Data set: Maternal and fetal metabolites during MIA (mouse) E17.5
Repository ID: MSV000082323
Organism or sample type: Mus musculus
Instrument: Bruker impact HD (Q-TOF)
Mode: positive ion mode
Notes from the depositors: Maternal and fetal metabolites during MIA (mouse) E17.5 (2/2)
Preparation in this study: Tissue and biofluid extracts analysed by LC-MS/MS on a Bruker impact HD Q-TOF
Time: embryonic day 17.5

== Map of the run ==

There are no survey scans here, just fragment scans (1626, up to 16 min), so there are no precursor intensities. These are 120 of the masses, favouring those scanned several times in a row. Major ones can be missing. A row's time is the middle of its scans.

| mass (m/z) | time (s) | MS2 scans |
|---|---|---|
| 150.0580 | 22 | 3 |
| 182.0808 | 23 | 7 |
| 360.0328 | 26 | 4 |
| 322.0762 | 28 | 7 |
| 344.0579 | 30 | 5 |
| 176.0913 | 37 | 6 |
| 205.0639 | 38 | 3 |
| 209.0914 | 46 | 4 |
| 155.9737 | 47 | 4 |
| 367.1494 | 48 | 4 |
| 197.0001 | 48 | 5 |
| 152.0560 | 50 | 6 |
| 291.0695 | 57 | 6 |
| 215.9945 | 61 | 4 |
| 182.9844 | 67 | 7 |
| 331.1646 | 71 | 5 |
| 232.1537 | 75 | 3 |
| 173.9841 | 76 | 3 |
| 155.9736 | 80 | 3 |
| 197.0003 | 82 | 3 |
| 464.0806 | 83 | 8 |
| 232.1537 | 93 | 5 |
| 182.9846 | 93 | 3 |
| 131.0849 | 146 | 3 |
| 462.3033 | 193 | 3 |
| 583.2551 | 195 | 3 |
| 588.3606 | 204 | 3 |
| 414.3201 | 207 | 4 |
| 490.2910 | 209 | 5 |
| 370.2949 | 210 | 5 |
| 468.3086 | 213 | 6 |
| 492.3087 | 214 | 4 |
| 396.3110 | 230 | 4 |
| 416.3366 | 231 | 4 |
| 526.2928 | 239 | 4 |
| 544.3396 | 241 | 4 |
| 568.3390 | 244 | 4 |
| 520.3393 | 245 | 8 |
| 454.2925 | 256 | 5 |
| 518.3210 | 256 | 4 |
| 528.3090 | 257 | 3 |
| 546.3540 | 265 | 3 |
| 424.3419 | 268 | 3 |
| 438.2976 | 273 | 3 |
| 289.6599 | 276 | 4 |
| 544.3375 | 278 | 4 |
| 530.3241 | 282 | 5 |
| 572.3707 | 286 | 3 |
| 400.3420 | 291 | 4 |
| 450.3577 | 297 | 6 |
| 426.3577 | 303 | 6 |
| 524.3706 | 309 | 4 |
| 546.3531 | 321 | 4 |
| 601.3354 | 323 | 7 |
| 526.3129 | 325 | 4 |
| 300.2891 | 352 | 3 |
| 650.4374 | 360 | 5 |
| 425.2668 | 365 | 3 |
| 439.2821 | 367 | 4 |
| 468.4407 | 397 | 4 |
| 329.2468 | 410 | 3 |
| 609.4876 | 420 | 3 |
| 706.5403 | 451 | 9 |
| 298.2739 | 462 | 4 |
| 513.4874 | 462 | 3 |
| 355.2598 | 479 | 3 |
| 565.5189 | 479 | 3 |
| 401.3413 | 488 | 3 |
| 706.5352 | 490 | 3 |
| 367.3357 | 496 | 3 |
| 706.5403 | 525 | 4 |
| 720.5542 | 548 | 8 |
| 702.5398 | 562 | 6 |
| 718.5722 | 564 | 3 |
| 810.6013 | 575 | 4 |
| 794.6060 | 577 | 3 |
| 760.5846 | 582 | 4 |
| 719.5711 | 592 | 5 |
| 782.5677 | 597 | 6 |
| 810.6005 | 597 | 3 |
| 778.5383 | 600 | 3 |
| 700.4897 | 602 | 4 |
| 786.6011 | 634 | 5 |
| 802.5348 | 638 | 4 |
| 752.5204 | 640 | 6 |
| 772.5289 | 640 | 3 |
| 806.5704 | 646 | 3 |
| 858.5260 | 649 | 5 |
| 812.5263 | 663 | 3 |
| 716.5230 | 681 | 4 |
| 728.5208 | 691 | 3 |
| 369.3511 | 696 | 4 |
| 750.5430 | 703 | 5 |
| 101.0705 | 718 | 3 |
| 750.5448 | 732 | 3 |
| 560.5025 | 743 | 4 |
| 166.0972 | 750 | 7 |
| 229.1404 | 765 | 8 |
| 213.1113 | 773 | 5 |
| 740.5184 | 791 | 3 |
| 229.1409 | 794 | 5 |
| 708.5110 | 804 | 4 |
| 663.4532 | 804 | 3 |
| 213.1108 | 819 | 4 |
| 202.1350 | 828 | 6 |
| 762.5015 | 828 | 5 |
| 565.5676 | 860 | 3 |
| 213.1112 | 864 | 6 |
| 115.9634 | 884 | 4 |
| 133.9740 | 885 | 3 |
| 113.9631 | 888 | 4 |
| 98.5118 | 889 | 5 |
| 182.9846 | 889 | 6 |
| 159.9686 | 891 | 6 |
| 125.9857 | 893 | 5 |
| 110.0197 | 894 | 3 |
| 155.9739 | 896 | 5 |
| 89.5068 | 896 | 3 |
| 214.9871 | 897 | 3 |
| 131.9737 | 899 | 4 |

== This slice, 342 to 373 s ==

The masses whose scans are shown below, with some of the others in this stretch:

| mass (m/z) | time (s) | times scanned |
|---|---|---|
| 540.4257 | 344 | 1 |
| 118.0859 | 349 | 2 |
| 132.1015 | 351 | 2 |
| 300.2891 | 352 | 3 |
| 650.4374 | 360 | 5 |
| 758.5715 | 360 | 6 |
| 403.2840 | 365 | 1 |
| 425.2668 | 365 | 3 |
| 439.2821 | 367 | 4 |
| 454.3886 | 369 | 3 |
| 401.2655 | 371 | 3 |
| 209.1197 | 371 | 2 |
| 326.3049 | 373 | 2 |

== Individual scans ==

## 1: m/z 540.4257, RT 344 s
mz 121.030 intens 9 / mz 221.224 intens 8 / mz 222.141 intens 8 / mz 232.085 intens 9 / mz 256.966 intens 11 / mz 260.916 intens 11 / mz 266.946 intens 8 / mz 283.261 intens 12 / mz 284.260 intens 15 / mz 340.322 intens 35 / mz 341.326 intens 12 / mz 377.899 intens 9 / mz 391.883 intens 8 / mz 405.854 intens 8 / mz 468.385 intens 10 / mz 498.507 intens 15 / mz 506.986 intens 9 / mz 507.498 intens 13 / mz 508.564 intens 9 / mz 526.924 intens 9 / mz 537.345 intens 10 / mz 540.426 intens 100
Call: Ion formula probably C31H58NO6+.

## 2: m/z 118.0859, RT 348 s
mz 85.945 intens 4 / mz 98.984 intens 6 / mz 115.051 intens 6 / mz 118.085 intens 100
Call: The ion is C5H12NO2+.

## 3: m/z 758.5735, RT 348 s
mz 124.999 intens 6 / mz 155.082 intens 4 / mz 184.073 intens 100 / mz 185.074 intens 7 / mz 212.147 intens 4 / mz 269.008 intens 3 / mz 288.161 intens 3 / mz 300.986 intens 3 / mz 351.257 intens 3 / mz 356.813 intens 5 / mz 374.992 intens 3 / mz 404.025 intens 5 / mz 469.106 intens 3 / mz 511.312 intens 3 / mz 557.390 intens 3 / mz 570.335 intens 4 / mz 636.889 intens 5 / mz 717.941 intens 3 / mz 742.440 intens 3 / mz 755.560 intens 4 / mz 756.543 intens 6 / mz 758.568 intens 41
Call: Tentatively the lipid PC 34:2 (C42H80NO8P, [M+H]+). A better scan would help confirm this.
Assigned peaks: 124.999 C2H6O4P+; 184.073 C5H15NO4P+; 758.568 C42H81NO8P+ precursor

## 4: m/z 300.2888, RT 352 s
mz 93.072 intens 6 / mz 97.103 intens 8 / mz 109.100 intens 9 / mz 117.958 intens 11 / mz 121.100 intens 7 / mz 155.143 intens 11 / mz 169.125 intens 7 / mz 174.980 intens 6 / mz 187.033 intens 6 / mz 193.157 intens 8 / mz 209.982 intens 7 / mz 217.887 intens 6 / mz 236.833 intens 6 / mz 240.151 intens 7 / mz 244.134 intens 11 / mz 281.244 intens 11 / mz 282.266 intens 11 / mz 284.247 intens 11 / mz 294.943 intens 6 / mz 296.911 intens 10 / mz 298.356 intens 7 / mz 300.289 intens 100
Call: Ion formula probably C18H38NO2+.

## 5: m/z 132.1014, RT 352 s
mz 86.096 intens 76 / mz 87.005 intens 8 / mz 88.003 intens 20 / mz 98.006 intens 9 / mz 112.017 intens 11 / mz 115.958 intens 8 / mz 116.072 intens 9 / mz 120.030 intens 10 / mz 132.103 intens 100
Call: Ion C6H14NO2+, likely [M+H]+ of C6H13NO2; structure open.

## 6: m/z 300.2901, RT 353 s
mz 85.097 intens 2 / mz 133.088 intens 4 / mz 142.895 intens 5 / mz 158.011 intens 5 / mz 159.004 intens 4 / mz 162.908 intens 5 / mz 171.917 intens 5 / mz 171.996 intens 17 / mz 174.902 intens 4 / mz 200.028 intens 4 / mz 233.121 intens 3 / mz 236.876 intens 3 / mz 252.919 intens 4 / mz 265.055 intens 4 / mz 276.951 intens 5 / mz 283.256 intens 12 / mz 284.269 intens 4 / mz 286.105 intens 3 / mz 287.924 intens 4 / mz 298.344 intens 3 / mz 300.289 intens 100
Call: Ion formula probably C18H38NO2+.

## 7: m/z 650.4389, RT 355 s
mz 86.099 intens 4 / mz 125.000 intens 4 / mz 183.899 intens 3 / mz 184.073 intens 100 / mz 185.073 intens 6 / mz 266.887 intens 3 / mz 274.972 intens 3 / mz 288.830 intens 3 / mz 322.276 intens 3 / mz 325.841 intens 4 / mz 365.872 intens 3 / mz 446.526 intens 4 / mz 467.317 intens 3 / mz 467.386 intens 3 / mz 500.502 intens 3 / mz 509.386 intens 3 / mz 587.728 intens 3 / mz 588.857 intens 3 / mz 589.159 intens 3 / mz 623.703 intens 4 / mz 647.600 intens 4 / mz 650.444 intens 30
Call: Tentatively the lipid PC 25:1;O (C33H64NO9P, [M+H]+). A better scan would help confirm this.
Assigned peaks: 125.000 C2H6O4P+; 184.073 C5H15NO4P+; 650.444 C33H65NO9P+ precursor

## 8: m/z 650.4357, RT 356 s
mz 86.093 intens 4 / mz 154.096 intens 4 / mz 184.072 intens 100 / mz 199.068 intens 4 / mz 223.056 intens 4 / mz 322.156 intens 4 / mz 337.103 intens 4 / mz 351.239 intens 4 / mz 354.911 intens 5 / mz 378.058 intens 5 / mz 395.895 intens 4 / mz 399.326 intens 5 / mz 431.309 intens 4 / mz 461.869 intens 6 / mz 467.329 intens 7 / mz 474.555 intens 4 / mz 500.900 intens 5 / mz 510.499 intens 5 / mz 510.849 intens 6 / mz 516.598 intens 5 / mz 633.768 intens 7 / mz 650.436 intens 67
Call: Tentatively the lipid PC 25:1;O (C33H64NO9P, [M+H]+). A better scan would help confirm this.
Assigned peaks: 184.072 C5H15NO4P+; 322.156 C17H25NO3P+; 337.103 C13H22O8P+; 650.436 C33H65NO9P+ precursor

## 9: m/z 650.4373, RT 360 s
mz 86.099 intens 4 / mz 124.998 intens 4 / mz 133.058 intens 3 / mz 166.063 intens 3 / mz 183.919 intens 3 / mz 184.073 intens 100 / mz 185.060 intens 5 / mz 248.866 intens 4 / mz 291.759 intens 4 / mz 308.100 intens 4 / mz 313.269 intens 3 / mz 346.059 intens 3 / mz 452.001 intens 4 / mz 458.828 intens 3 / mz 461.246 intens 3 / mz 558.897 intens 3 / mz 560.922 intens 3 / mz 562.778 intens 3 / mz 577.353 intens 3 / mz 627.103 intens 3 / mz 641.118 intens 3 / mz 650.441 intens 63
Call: Likely the lipid PC 25:1;O (C33H64NO9P, [M+H]+).
Assigned peaks: 184.073 C5H15NO4P+; 650.441 C33H65NO9P+ precursor

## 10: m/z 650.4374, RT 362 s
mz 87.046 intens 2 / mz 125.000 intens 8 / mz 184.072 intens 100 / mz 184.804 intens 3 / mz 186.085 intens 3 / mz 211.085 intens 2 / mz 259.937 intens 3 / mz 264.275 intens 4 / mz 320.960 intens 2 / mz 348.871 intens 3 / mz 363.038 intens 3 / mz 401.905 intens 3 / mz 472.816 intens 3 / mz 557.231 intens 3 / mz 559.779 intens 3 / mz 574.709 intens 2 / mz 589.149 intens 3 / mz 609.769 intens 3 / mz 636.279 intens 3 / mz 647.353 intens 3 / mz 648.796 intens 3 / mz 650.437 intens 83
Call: Likely the lipid PC 25:1;O (C33H64NO9P, [M+H]+).
Assigned peaks: 125.000 C2H6O4P+; 184.072 C5H15NO4P+; 650.437 C33H65NO9P+ precursor

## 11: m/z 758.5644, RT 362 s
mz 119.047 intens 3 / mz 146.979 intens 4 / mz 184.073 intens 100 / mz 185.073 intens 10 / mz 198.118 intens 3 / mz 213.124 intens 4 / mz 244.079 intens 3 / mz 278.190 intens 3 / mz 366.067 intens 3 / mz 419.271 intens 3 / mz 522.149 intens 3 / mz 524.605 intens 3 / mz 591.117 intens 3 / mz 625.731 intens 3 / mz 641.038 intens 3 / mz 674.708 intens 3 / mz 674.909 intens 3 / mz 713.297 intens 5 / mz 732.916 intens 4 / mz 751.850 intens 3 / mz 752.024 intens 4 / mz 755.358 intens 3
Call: Tentatively the lipid PC 34:2 (C42H80NO8P, [M+H]+). A better scan would help confirm this.
Assigned peaks: 184.073 C5H15NO4P+

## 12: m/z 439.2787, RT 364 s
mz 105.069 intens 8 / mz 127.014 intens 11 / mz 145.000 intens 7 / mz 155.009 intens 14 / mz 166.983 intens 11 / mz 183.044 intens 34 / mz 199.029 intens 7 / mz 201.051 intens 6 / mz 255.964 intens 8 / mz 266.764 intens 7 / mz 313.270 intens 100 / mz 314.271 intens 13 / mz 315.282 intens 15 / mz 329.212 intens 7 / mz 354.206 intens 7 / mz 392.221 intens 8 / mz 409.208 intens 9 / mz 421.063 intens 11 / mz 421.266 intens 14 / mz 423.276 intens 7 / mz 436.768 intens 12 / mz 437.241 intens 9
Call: Ion formula probably C21H44O7P+. A better scan would help confirm this.

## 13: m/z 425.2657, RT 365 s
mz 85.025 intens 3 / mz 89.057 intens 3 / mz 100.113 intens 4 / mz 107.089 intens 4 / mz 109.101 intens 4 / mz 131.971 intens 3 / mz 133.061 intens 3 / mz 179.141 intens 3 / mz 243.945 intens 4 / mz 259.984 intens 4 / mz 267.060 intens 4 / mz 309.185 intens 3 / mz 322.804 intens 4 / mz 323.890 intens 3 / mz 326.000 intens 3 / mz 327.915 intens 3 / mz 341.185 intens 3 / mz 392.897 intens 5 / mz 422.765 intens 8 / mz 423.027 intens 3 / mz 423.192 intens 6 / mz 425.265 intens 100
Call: Small ions: 109.101 C8H13+, 100.113 C6H14N+. Formula: undetermined. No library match.

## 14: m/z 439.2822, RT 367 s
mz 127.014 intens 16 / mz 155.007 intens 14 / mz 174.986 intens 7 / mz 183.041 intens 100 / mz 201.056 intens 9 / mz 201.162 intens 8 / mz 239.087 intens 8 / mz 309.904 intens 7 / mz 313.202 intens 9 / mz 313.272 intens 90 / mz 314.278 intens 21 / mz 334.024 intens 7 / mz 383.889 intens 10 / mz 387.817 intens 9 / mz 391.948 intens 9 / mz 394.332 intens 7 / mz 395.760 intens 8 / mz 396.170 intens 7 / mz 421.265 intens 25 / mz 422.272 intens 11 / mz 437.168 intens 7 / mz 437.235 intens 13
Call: Ion formula probably C21H44O7P+.
Assigned peaks: 127.014 C2H8O4P+; 183.041 C5H12O5P+; 313.272 C19H37O3+

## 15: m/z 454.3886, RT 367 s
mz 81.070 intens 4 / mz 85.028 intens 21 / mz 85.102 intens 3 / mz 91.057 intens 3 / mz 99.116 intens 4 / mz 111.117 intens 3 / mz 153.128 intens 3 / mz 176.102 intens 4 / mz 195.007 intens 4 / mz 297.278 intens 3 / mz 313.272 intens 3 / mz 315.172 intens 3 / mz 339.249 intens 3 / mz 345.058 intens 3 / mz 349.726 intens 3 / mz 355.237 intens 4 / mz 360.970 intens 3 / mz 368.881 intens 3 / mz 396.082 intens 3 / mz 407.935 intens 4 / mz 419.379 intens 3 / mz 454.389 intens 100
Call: Ion formula probably C27H52NO4+.

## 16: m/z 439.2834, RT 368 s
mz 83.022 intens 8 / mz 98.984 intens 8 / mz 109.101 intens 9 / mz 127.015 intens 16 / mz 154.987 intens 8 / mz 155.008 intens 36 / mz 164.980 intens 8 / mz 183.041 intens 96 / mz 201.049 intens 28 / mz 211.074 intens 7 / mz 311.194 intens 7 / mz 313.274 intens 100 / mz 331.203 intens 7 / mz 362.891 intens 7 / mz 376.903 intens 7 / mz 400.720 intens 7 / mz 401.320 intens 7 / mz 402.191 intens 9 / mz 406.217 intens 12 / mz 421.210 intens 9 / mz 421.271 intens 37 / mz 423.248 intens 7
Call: Ion formula probably C21H44O7P+. A better scan would help confirm this.
Possible structures for C21H43O7P [M+H]+ (probability): CCCCCCCCCCCCCCCC(=O)OCC(O)COP(=O)(O)OCC: 0.27; CCCCCCCCCCCCCCCC(=O)OCC(O)COP(=O)(OC)OC: 0.11; none of these: 0.62
Assigned peaks: 98.984 H4O4P+; 109.101 C8H13+; 127.015 C2H8O4P+; 183.041 C5H12O5P+; 313.274 C19H37O3+; 421.271 C21H42O6P+ (loss of H2O); 423.248 C20H40O7P+ (loss of CH4)

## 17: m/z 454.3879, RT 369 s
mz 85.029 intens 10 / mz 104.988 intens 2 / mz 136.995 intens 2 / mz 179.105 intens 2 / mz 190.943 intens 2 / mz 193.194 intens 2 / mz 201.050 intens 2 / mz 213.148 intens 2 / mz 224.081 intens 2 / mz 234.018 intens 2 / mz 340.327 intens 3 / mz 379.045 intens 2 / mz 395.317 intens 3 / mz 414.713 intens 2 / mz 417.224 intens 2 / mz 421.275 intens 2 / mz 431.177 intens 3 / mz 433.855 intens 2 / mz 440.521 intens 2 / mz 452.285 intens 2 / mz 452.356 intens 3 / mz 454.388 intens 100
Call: Ion formula probably C27H52NO4+. A better scan would help confirm this.

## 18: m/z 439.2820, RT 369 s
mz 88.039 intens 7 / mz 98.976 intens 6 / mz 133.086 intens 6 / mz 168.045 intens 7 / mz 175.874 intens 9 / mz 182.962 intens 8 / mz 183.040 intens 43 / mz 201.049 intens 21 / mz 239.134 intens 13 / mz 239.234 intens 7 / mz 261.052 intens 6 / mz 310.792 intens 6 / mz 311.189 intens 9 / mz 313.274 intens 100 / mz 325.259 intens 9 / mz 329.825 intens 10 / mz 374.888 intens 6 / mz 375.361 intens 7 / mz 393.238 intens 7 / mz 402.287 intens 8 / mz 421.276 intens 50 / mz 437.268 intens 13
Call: Ion C21H44O7P+, likely [M+H]+ of C21H43O7P; structure open.
Possible structures for C21H43O7P [M+H]+ (probability): CCCCCCCCCCCCCCCC(=O)OCC(O)COP(=O)(O)OCC: 0.43; CCCCCCCCCCCCCCCC(=O)OCC(O)COP(=O)(OC)OC: 0.17; none of these: 0.40
Assigned peaks: 133.086 C6H13O3+; 183.040 C5H12O5P+; 313.274 C19H37O3+; 393.238 C19H38O6P+ (loss of C2H6O)

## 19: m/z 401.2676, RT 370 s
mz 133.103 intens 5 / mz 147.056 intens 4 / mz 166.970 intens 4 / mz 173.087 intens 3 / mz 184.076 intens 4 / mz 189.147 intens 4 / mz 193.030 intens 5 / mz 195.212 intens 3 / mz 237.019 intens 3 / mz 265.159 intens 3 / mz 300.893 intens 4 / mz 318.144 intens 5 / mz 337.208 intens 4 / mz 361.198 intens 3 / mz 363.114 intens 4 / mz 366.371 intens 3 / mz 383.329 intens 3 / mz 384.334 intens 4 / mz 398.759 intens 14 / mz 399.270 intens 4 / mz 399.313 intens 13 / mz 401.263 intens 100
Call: Ion formula probably C23H38NaO4+. Another ion of the same compound would help confirm this.

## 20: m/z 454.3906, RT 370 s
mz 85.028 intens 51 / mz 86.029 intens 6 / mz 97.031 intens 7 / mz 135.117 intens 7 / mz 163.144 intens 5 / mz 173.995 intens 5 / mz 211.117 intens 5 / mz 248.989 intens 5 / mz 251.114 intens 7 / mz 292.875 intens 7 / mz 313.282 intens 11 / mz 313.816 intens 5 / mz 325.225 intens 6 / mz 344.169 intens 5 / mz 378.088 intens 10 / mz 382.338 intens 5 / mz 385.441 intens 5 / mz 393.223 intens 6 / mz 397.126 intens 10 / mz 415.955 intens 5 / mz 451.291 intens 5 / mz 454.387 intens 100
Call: Ion formula probably C27H52NO4+. A better scan would help confirm this.

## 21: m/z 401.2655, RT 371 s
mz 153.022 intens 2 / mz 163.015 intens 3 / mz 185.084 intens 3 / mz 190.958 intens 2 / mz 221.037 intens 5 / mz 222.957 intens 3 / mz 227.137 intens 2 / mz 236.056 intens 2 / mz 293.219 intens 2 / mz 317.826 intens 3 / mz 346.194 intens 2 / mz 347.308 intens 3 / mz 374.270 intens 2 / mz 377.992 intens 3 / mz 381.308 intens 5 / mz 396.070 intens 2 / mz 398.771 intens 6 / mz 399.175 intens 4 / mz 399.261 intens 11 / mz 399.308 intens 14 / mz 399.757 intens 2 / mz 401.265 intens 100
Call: Ion formula probably C23H38NaO4+. Another ion of the same compound would help confirm this.

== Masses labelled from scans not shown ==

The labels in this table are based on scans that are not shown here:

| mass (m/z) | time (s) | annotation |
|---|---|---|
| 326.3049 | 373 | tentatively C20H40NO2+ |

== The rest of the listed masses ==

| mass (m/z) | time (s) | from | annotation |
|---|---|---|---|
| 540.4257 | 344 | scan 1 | tentatively C31H58NO6+ |
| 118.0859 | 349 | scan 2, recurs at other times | probably C5H12NO2+ (perhaps background, or a peak's tail) |
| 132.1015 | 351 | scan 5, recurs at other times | probably C6H13NO2 [M+H]+ (perhaps background, or a peak's tail) |
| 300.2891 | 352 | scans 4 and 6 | tentatively C18H38NO2+ |
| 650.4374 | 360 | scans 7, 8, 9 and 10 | likely PC 25:1;O, C33H64NO9P [M+H]+ |
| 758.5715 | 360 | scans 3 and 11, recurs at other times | tentatively PC 34:2, C42H80NO8P [M+H]+ (perhaps background, or a peak's tail) |
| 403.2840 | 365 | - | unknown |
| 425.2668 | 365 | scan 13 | unknown |
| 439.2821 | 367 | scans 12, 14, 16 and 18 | probably C21H43O7P [M+H]+ |
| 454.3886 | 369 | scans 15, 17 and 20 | tentatively C27H52NO4+ |
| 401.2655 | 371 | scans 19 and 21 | tentatively C23H38NaO4+ |
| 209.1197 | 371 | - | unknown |